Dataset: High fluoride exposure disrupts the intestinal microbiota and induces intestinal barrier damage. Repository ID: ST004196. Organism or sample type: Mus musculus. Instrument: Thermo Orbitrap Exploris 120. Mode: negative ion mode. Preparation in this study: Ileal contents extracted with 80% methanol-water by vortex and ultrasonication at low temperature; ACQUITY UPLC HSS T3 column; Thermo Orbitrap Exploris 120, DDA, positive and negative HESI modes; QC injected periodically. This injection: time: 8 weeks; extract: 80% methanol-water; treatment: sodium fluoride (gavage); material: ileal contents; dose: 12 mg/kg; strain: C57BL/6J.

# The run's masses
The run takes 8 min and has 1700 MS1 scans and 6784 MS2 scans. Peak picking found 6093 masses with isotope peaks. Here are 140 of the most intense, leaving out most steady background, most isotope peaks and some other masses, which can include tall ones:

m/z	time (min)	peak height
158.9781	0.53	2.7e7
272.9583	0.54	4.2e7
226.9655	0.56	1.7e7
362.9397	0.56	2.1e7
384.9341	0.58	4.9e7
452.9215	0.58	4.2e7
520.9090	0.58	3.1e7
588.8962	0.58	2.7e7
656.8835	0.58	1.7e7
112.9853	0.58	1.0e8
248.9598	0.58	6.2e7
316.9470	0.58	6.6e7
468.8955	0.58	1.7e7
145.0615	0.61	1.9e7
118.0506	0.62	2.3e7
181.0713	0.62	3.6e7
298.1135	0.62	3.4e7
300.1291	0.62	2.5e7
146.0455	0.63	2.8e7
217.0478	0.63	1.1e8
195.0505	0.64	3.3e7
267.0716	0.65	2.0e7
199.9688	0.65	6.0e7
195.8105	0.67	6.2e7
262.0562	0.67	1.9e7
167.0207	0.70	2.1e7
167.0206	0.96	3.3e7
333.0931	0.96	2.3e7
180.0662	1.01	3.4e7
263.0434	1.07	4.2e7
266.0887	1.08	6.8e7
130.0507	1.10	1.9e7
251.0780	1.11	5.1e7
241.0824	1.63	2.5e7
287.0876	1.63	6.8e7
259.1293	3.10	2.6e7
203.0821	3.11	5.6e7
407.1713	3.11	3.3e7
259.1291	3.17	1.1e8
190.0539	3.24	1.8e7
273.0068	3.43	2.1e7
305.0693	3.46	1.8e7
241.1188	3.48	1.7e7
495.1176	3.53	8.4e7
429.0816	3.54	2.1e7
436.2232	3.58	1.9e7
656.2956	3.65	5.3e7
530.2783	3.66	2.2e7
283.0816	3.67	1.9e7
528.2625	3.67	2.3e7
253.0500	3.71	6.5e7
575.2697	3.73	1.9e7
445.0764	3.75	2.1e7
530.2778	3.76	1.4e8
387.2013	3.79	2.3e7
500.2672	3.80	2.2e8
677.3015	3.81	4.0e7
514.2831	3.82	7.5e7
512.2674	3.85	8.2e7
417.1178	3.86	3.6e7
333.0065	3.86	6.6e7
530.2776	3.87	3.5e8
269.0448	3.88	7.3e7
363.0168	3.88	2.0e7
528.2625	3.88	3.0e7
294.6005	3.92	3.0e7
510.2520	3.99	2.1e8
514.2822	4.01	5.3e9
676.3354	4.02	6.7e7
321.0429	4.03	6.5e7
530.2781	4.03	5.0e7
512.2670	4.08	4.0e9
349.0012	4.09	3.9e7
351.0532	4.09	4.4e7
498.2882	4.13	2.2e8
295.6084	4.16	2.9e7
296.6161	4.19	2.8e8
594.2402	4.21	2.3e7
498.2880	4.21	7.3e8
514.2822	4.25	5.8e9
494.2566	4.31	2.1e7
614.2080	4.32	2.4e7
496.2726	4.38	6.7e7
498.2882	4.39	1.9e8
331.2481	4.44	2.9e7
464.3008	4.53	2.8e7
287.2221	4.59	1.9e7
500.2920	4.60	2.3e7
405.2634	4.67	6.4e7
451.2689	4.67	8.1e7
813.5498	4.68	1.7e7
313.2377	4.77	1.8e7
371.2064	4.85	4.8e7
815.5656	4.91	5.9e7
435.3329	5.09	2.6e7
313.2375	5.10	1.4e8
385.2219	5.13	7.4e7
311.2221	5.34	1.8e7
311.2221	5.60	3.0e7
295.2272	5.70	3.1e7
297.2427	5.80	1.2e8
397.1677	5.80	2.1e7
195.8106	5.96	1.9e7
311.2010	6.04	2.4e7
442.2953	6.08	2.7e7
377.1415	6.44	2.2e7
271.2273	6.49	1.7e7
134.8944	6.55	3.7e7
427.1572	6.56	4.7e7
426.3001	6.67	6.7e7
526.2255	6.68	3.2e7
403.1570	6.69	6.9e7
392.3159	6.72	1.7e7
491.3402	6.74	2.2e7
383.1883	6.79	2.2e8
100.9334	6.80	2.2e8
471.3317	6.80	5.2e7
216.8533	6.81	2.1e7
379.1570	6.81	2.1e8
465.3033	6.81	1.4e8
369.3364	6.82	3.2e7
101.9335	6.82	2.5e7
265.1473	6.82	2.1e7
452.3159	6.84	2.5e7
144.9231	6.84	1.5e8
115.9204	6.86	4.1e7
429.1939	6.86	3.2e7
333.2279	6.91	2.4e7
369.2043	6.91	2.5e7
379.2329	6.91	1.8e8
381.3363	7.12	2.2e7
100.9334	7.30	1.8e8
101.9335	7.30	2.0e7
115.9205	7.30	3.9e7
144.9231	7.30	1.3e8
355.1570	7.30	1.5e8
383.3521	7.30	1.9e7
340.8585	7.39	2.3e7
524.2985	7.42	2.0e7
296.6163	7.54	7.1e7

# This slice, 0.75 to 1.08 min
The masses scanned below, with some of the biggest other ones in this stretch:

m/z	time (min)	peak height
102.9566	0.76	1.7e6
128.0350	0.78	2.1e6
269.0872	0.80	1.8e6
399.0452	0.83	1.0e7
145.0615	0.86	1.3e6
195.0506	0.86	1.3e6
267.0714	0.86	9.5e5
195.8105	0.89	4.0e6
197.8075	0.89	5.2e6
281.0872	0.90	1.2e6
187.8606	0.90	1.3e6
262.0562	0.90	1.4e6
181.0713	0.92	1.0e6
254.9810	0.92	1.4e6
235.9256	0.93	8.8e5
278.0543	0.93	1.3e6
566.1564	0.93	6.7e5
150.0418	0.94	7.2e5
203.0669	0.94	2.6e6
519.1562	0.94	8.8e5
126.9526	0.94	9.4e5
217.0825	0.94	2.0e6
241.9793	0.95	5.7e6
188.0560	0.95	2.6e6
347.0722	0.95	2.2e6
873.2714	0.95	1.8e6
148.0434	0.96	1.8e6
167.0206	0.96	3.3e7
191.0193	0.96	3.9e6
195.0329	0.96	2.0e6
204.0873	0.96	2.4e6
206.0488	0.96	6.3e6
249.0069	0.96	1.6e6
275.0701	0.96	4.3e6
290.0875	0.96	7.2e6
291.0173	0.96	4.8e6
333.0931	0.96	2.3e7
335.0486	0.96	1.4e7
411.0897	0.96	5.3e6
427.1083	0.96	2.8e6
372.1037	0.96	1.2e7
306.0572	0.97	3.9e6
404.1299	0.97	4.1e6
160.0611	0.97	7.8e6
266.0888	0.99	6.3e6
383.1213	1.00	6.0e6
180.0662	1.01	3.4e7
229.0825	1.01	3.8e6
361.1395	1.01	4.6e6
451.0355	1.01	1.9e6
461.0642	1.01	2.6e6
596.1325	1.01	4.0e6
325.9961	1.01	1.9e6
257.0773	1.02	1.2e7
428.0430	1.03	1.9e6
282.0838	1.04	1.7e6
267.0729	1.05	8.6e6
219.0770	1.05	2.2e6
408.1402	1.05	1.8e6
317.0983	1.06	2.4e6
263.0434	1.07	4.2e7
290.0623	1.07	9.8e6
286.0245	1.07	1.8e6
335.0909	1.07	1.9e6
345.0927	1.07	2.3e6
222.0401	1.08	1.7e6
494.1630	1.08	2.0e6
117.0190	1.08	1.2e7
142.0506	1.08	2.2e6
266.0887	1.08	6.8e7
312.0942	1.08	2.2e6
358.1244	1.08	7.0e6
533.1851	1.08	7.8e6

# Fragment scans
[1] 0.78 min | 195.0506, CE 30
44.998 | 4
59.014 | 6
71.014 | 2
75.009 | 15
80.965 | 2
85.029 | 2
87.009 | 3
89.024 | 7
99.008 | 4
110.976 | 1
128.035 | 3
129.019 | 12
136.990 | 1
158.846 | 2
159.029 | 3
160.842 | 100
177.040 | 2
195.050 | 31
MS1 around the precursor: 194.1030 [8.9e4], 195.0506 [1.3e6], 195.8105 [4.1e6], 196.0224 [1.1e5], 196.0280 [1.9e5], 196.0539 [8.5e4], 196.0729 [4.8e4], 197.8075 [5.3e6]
Ion formula C6H11O7-; adduct and structure open. Some main peaks are unassigned, so the spectrum may be mixed. The spectrum may be mixed.

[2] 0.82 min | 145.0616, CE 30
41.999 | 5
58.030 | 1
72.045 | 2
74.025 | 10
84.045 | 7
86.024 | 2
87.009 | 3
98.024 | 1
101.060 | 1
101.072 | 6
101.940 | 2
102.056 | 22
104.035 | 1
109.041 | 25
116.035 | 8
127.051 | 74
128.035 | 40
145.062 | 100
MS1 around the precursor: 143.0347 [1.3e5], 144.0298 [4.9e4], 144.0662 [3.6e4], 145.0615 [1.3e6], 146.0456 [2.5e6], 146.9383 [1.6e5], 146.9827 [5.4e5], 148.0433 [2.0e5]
[M-H]- of Glutamine (C5H10N2O3); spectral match. NC(=O)CCC(N)C(=O)O Alternative with the same formula: Ala-gly (CC(N)C(O)=NCC(=O)O).
Peak formulas, by exact mass: 58.030 = C2H4NO- loss of C3H5NO2; 72.045 = C3H6NO- loss of C2H3NO2; 74.025 = C2H4NO2- loss of C3H5NO; 84.045 = C4H6NO- loss of CH3NO2; 86.024 = C3H4NO2- loss of C2H5NO; 87.009 = C3H3O3- loss of C2H6N2; 98.024 = C4H4NO2- loss of CH5NO; 101.072 = C4H9N2O- loss of CO2; 102.056 = C4H8NO2- loss of HNCO; 109.041 = C5H5N2O- loss of 2 H2O; 116.035 = C4H6NO3- loss of CH3N; 127.051 = C5H7N2O2- loss of H2O; 128.035 = C5H6NO3- loss of NH3; 145.062 = precursor

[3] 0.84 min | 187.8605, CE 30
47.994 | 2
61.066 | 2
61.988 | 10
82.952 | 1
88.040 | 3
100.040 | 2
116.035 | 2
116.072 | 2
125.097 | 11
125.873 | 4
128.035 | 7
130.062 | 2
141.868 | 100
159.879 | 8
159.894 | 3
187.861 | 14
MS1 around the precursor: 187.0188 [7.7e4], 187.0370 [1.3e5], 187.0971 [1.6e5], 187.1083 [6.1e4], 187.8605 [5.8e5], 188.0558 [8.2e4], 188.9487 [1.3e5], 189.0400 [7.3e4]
Reads as inorganic or metal-containing ion.

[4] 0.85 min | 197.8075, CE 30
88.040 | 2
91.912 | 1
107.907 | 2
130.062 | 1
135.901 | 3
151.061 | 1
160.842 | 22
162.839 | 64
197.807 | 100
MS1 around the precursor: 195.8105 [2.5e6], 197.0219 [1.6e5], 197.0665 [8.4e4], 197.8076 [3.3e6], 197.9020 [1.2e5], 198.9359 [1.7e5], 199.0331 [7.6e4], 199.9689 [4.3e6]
Reads as inorganic or metal-containing ion.

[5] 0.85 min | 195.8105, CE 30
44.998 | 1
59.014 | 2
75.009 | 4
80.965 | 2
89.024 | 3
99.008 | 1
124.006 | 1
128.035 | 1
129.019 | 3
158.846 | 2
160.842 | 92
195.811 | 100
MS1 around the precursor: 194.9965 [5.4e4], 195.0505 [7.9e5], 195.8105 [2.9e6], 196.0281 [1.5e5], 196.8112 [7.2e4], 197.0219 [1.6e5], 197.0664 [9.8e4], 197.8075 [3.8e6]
Reads as inorganic or metal-containing ion. This scan alone may not settle the call.

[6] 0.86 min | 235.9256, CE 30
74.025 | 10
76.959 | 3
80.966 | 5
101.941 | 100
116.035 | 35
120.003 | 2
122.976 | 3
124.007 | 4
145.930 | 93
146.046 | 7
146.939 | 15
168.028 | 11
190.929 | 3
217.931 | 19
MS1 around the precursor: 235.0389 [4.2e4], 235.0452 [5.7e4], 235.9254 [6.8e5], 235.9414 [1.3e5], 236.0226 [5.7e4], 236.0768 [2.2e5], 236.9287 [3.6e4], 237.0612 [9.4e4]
Reads as inorganic or metal-containing ion. This scan alone may not settle the call.

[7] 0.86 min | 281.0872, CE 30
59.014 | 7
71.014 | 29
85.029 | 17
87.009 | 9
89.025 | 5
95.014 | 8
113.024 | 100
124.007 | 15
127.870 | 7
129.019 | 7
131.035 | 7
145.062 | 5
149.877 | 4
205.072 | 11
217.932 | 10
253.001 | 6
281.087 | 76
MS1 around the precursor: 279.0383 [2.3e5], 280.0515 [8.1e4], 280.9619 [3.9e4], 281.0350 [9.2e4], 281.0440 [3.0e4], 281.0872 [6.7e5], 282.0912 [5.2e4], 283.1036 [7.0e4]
Likely formula C10H18O9 ([M-H]-, ion C10H17O9-).
Peak formulas, by exact mass: 59.014 = C2H3O2-; 71.014 = C3H3O2-; 85.029 = C4H5O2-; 87.009 = C3H3O3-; 89.025 = C3H5O3-; 95.014 = C5H3O2-; 113.024 = C5H5O3-; 129.019 = C5H5O4-; 131.035 = C5H7O4-; 205.072 = C8H13O6- loss of C2H4O3; 281.087 = precursor

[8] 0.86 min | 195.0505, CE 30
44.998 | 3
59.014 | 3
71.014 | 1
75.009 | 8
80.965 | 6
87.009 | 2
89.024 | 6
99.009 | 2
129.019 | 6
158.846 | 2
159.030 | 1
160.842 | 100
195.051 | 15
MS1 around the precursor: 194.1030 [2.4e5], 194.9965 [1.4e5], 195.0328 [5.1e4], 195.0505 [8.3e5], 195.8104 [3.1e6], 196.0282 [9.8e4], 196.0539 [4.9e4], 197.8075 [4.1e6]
Ion formula C6H11O7-; adduct and structure open. Some main peaks are unassigned, so the spectrum may be mixed. The spectrum may be mixed.

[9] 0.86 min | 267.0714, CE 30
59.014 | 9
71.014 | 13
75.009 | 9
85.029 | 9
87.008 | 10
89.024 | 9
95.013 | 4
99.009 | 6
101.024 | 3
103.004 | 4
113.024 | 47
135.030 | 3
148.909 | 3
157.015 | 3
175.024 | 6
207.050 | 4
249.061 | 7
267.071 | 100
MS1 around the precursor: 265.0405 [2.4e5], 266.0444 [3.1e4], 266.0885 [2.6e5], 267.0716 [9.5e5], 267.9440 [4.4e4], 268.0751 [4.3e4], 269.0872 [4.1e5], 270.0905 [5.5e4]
Likely formula C9H16O9 ([M-H]-, ion C9H15O9-).
Peak formulas, by exact mass: 59.014 = C2H3O2-; 71.014 = C3H3O2-; 75.009 = C2H3O3-; 85.029 = C4H5O2-; 87.008 = C3H3O3-; 89.024 = C3H5O3-; 95.013 = C5H3O2-; 99.009 = C4H3O3-; 101.024 = C4H5O3-; 103.004 = C3H3O4-; 113.024 = C5H5O3-; 135.030 = C4H7O5-; 157.015 = C6H5O5-; 175.024 = C6H7O6- loss of C3H8O3; 207.050 = C7H11O7- loss of C2H4O2; 249.061 = C9H13O8- loss of H2O; 267.071 = precursor
Structure candidates for C9H16O9 [M-H]-, most likely first: O=C(O)C1OC(OCC(O)CO)C(O)C(O)C1O (in silico), p=0.06; O=C(O)C1OC(C(O)C(O)CO)C(O)C(O)C1O, p=0.05; O=C(O)C1OC(OC(CO)CO)C(O)C(O)C1O (in silico), p=0.04; none of these, p=0.85

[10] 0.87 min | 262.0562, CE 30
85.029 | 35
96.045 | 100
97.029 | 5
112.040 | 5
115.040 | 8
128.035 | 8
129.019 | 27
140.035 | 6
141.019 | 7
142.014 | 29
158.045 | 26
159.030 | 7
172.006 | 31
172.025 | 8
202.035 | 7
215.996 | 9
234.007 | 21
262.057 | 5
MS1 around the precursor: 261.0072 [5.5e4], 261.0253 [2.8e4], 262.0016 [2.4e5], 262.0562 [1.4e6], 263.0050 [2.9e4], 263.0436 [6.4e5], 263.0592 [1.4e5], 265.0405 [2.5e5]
Likely formula C9H13NO8 ([M-H]-, ion C9H12NO8-).
Peak formulas, by exact mass: 85.029 = C4H5O2-; 96.045 = C5H6NO-; 97.029 = C5H5O2-; 112.040 = C5H6NO2-; 115.040 = C5H7O3-; 128.035 = C5H6NO3-; 129.019 = C5H5O4-; 140.035 = C6H6NO3-; 141.019 = C6H5O4-; 142.014 = C5H4NO4-; 158.045 = C6H8NO4-; 159.030 = C6H7O5-; 172.025 = C6H6NO5- loss of C3H6O3; 202.035 = C7H8NO6- loss of C2H4O2; 262.057 = precursor
Structure candidates for C9H13NO8 [M-H]-, most likely first: Ascorbalamic acid, O=C(O)C1CC(O)(C2(O)OCC(O)C2O)C(=O)N1, p=0.27; O=C1NC(=O)C(C2OC(CO)C(O)C(O)C2O)O1, p=0.05; none of these, p=0.68

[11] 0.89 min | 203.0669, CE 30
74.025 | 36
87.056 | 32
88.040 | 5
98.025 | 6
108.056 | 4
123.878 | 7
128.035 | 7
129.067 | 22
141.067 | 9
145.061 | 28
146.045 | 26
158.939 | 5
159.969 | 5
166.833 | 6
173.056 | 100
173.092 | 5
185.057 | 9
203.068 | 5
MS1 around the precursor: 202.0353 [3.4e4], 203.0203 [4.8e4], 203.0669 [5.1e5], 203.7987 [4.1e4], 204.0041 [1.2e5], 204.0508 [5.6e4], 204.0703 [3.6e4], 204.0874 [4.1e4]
[M-H]- of C7H12N2O5; a weak lead is 2-[[(2S)-2-acetamido-3-hydroxypropanoyl]amino]acetic acid, CC(=O)NC(CO)C(=O)NCC(=O)O or something close to it.
Peak formulas, by exact mass: 74.025 = C2H4NO2-; 87.056 = C3H7N2O-; 88.040 = C3H6NO2-; 98.025 = C4H4NO2-; 128.035 = C5H6NO3- loss of C2H5NO2; 129.067 = C5H9N2O2- loss of C2H2O3; 141.067 = C6H9N2O2- loss of CH2O3; 145.061 = C5H9N2O3- loss of C2H2O2; 146.045 = C5H8NO4- loss of C2H3NO; 173.056 = C6H9N2O4- loss of CH2O; 185.057 = C7H9N2O4- loss of H2O; 203.068 = precursor

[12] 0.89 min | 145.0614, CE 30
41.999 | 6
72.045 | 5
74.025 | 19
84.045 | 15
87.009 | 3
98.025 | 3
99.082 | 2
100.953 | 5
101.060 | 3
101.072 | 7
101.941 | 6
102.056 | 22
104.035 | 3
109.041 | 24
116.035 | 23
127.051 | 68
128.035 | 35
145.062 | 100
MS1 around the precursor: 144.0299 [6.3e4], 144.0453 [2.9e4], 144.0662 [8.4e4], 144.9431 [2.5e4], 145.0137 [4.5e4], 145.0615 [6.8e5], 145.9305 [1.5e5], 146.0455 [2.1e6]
Tentatively Glutamine, NC(=O)CCC(N)C(=O)O (C5H10N2O3, [M-H]-).
Peak formulas, by exact mass: 41.999 = CNO-; 72.045 = C3H6NO- loss of C2H3NO2; 74.025 = C2H4NO2- loss of C3H5NO; 84.045 = C4H6NO- loss of CH3NO2; 87.009 = C3H3O3- loss of C2H6N2; 98.025 = C4H4NO2- loss of CH5NO; 101.072 = C4H9N2O- loss of CO2; 102.056 = C4H8NO2- loss of HNCO; 104.035 = C3H6NO3- loss of C2H3N; 109.041 = C5H5N2O- loss of 2 H2O; 116.035 = C4H6NO3- loss of CH3N; 127.051 = C5H7N2O2- loss of H2O; 128.035 = C5H6NO3- loss of NH3; 145.062 = precursor
Structure candidates for C5H10N2O3 [M-H]-, most likely first: Glutamine, NC(=O)CCC(N)C(=O)O, p=0.58; none of these, p=0.42

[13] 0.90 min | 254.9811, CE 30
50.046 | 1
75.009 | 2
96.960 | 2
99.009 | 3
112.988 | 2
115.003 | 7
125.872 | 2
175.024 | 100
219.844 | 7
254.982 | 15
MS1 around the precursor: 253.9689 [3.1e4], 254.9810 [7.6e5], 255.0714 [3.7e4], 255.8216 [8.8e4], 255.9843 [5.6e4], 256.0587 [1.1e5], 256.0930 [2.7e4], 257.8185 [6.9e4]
Likely formula C6H8O9S ([M-H]-, ion C6H7O9S-).
Peak formulas, by exact mass: 115.003 = C4H3O4-; 175.024 = C6H7O6- loss of SO3; 254.982 = precursor
Structure candidates for C6H8O9S [M-H]-, most likely first: ascorbic acid 2-sulfate, O=C1OC(C(O)CO)C(O)=C1OS(=O)(=O)O, p=0.26; Ascorbic acid 3-sulfate, O=C1OC(C(O)CO)C(OS(=O)(=O)O)=C1O, p=0.08; none of these, p=0.66

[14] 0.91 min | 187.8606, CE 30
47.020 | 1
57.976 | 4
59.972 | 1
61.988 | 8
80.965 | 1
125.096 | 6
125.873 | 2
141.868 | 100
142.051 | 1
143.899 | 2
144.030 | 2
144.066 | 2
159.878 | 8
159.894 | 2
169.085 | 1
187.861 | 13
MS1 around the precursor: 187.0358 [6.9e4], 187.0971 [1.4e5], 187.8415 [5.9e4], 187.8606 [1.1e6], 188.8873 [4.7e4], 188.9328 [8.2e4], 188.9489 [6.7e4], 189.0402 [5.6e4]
Reads as inorganic or metal-containing ion.

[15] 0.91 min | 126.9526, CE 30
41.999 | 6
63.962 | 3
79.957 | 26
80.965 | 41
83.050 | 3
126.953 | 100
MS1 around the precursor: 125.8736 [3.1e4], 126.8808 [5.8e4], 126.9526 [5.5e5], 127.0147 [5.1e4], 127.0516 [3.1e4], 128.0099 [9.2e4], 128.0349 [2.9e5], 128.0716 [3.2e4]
Likely formula CH4O3S2 ([M-H]-, ion CH3O3S2-).
Peak formulas, by exact mass: 80.965 = HO3S- loss of CH2S; 126.953 = precursor
Structure candidates for CH4O3S2 [M-H]-, most likely first: sulfanylmethanesulfonic acid, O=S(=O)(O)CS, p=0.38; sulfosulfanylmethane, CSS(=O)(=O)O, p=0.37; none of these, p=0.25

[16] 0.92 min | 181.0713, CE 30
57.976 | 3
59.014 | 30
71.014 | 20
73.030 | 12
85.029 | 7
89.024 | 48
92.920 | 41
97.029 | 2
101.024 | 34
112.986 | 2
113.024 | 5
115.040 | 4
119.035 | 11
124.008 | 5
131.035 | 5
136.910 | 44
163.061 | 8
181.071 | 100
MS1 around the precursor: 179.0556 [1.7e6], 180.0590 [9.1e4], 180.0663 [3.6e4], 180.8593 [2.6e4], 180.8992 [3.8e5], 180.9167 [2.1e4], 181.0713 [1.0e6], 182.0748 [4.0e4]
[M-H]- of C6H14O6; probably Mannitol, OCC(O)C(O)C(O)C(O)CO or a near isomer.
Peak formulas, by exact mass: 59.014 = C2H3O2-; 71.014 = C3H3O2-; 73.030 = C3H5O2-; 85.029 = C4H5O2-; 89.024 = C3H5O3- loss of C3H8O3; 97.029 = C5H5O2-; 101.024 = C4H5O3-; 113.024 = C5H5O3-; 115.040 = C5H7O3-; 119.035 = C4H7O4- loss of C2H6O2; 131.035 = C5H7O4-; 163.061 = C6H11O5- loss of H2O; 181.071 = precursor
Structure candidates for C6H14O6 [M-H]-, most likely first: Mannitol, OCC(O)C(O)C(O)C(O)CO, p=0.27; none of these, p=0.73

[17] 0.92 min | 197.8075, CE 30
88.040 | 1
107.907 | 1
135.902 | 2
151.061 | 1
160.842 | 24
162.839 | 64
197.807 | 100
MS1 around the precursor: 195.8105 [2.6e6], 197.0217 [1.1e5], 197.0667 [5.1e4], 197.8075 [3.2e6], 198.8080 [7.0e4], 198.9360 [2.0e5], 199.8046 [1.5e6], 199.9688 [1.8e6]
Reads as inorganic or metal-containing ion.

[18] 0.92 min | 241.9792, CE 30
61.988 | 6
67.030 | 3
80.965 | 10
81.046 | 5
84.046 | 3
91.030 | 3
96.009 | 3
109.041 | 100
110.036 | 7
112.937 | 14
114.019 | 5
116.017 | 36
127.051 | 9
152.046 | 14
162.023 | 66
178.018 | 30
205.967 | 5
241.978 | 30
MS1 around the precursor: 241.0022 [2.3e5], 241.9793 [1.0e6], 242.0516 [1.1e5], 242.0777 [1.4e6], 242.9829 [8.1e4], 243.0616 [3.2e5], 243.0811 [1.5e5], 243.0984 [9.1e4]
Likely formula C5H9NO6S2 ([M-H]-, ion C5H8NO6S2-). The spectrum may be mixed.
Peak formulas, by exact mass: 80.965 = HO3S-; 112.937 = HO3S2-; 114.019 = C4H4NO3-; 116.017 = C4H6NOS-; 162.023 = C5H8NO3S- loss of SO3; 178.018 = C5H8NO4S- loss of O2S; 241.978 = precursor
Structure candidates for C5H9NO6S2 [M-H]-, most likely first: CC(=O)NC(CSS(=O)(=O)O)C(=O)O (in silico), p=0.22; none of these, p=0.78

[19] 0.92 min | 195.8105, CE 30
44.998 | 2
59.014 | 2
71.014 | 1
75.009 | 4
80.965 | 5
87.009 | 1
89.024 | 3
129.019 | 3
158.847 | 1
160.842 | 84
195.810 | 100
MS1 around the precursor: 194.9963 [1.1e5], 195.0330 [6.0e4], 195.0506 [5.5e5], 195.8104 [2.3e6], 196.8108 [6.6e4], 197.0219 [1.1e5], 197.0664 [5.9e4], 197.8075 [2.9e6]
Reads as inorganic or metal-containing ion. This scan alone may not settle the call.

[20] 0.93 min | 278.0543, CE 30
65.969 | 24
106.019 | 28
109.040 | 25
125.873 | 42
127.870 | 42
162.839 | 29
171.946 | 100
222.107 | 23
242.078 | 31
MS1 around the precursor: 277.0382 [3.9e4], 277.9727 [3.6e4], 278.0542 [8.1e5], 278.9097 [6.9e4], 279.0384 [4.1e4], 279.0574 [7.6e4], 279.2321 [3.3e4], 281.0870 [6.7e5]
Reads as inorganic or metal-containing ion.

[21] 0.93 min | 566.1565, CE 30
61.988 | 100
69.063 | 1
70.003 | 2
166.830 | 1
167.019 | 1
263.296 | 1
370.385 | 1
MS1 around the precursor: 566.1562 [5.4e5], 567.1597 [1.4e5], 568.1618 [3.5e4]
Ranked ion formulas (unconfirmed): C18H32NO19- 0.59.

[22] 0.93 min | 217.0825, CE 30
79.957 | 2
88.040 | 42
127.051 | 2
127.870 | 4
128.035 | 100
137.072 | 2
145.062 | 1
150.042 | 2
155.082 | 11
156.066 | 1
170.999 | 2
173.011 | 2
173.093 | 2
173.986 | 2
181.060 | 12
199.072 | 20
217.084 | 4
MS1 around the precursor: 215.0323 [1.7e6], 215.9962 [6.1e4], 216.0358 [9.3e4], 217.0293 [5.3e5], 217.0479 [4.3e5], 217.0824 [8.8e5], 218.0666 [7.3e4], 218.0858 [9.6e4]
Level 2: Gamma-Glutamylalanine | C8H14N2O5 | [M-H]- | CC(NC(=O)CCC(N)C(=O)O)C(=O)O.
Peak formulas, by exact mass: 88.040 = C3H6NO2-; 128.035 = C5H6NO3- loss of C3H7NO2; 155.082 = C7H11N2O2- loss of CH2O3; 199.072 = C8H11N2O4- loss of H2O; 217.084 = precursor

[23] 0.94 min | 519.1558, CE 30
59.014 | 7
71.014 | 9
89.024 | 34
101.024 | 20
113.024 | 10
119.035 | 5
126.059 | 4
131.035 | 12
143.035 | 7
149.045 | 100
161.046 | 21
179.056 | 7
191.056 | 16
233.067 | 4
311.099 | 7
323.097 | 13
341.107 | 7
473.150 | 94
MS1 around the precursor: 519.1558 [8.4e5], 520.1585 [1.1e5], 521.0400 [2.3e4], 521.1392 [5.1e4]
Ion formula C18H31O17-; adduct and structure open.
Peak formulas, by exact mass: 59.014 = C2H3O2-; 71.014 = C3H3O2-; 89.024 = C3H5O3-; 101.024 = C4H5O3-; 113.024 = C5H5O3-; 119.035 = C4H7O4-; 131.035 = C5H7O4-; 143.035 = C6H7O4-; 149.045 = C5H9O5-; 161.046 = C6H9O5-; 179.056 = C6H11O6-; 191.056 = C7H11O6-; 323.097 = C12H19O10-; 473.150 = C17H29O15- loss of CH2O2

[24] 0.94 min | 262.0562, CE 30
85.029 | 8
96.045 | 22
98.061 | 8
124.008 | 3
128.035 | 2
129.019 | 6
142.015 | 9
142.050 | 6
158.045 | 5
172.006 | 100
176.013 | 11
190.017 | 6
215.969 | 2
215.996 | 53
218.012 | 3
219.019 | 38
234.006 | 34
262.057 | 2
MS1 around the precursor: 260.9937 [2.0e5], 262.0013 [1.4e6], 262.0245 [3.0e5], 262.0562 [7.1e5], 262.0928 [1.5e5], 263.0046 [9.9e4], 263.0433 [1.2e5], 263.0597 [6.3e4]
Ion formula C9H12NO8-; adduct and structure open. This scan alone may not settle the call. Some main peaks are unassigned, so the spectrum may be mixed. The spectrum may be mixed.

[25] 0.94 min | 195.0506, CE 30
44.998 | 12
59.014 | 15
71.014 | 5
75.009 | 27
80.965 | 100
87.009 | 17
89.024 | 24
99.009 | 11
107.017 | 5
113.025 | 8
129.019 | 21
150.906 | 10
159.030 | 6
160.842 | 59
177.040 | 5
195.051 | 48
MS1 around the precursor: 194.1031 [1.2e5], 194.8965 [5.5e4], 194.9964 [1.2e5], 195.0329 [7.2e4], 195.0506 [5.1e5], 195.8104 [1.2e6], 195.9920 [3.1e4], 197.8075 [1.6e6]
Ion formula C6H11O7-; adduct and structure open. The spectrum may be mixed.

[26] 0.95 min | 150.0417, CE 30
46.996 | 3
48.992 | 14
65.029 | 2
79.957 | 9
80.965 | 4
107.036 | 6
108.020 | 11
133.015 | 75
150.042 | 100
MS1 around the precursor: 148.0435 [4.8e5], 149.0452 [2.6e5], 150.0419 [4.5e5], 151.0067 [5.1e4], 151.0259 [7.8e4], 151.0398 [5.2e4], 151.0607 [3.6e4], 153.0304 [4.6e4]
Ion formula C5H4N5O-; adduct and structure open.
Peak formulas, by exact mass: 107.036 = C4H3N4- loss of HNCO; 108.020 = C4H2N3O- loss of CH2N2; 150.042 = precursor

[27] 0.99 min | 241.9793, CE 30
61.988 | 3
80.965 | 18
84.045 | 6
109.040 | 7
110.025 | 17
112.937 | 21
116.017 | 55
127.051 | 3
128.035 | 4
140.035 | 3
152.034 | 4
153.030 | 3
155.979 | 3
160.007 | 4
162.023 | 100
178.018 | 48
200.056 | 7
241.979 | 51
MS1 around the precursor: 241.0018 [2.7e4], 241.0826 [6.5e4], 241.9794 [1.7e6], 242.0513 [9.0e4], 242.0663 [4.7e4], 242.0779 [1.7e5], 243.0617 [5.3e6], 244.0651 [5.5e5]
Likely formula C5H9NO6S2 ([M-H]-, ion C5H8NO6S2-).
Peak formulas, by exact mass: 80.965 = HO3S-; 84.045 = C4H6NO-; 110.025 = C5H4NO2-; 112.937 = HO3S2-; 116.017 = C4H6NOS-; 128.035 = C5H6NO3-; 162.023 = C5H8NO3S- loss of SO3; 178.018 = C5H8NO4S- loss of O2S; 241.979 = precursor
Structure candidates for C5H9NO6S2 [M-H]-, most likely first: CC(=O)NC(CSS(=O)(=O)O)C(=O)O (in silico), p=0.22; none of these, p=0.78

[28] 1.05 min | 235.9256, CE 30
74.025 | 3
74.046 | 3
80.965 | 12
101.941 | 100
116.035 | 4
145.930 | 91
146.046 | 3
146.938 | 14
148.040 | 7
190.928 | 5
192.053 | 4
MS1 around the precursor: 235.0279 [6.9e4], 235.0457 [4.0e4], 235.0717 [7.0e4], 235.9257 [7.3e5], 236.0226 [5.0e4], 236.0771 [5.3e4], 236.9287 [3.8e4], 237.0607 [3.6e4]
Reads as inorganic or metal-containing ion. This scan alone may not settle the call.

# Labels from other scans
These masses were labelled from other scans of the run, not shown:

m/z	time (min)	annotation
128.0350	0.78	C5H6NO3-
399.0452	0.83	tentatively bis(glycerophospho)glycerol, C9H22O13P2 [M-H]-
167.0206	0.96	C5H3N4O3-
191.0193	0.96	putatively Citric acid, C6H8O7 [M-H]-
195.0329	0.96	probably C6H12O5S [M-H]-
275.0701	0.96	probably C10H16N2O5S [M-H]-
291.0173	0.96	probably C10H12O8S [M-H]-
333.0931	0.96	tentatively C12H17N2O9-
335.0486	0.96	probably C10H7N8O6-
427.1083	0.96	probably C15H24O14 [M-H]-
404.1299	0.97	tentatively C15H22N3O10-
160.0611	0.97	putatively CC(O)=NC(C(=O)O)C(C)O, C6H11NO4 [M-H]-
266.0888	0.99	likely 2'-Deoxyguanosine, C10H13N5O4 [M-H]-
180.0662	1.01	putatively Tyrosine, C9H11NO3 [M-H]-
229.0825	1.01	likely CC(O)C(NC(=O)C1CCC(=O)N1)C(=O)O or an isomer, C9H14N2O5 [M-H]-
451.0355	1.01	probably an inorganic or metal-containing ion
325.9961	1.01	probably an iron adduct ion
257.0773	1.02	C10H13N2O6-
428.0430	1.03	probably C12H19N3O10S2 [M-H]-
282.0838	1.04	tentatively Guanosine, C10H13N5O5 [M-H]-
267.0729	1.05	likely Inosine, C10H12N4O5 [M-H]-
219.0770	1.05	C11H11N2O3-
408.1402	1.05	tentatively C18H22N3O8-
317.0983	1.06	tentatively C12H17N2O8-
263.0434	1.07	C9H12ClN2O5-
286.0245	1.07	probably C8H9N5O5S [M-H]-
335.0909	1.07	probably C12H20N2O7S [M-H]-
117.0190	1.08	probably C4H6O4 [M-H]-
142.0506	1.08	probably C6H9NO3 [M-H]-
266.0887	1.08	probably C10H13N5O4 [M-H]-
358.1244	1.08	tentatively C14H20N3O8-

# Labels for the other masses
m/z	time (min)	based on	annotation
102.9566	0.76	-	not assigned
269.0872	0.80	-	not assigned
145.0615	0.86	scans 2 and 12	putatively Glutamine or an isomer, C5H10N2O3 [M-H]-
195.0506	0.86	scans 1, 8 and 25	probably C6H11O7- (the spectrum may be mixed)
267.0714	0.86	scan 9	probably C9H16O9 [M-H]-
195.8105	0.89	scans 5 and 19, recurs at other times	probably an inorganic or metal-containing ion (perhaps background, or a peak's tail)
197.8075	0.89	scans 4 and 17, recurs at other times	probably an inorganic or metal-containing ion (perhaps background, or a peak's tail)
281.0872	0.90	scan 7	probably C10H18O9 [M-H]-
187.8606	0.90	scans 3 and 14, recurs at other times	probably an inorganic or metal-containing ion (perhaps background, or a peak's tail)
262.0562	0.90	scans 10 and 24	probably C9H13NO8 [M-H]-
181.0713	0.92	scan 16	likely Mannitol or an isomer, C6H14O6 [M-H]-
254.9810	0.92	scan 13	probably C6H8O9S [M-H]-
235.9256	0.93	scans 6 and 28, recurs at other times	probably an inorganic or metal-containing ion (perhaps background, or a peak's tail)
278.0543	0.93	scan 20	probably an inorganic or metal-containing ion
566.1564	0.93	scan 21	not assigned
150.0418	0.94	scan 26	C5H4N5O-
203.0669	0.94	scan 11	tentatively 2-[[(2S)-2-acetamido-3-hydroxypropanoyl]amino]acetic acid or an isomer, C7H12N2O5 [M-H]-
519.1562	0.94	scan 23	C18H31O17-
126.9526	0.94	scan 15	probably CH4O3S2 [M-H]-
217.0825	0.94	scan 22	putatively Gamma-Glutamylalanine, C8H14N2O5 [M-H]-
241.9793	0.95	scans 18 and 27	probably C5H9NO6S2 [M-H]- (the spectrum may be mixed)
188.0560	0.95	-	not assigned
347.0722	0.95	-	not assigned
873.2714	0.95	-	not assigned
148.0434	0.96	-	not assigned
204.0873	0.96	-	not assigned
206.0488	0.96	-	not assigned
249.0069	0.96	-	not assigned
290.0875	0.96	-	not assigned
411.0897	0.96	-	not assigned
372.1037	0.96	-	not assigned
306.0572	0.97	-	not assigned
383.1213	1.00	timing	probably [2M+Na-2H]- of the molecule that gives 180.0662 (putatively Tyrosine)
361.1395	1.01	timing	probably [2M-H]- of the molecule that gives 180.0662 (putatively Tyrosine)
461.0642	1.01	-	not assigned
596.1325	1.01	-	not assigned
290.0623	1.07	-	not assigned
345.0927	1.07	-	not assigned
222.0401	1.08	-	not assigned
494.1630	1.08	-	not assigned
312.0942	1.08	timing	probably [M+HCOO]- of the molecule that gives 266.0887 (C10H13N5O4)
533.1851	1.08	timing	probably [2M-H]- of the molecule that gives 266.0887 (C10H13N5O4)

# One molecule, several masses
- At 1.01 min, 3 masses probably come from one molecule, putatively Tyrosine (C9H11NO3): 180.0662 [M-H]-, 361.1395 [2M-H]- and 383.1213 [2M+Na-2H]-.
- At 1.08 min, 3 masses probably come from one molecule, C10H13N5O4: 266.0887 [M-H]-, 312.0942 [M+HCOO]- and 533.1851 [2M-H]-.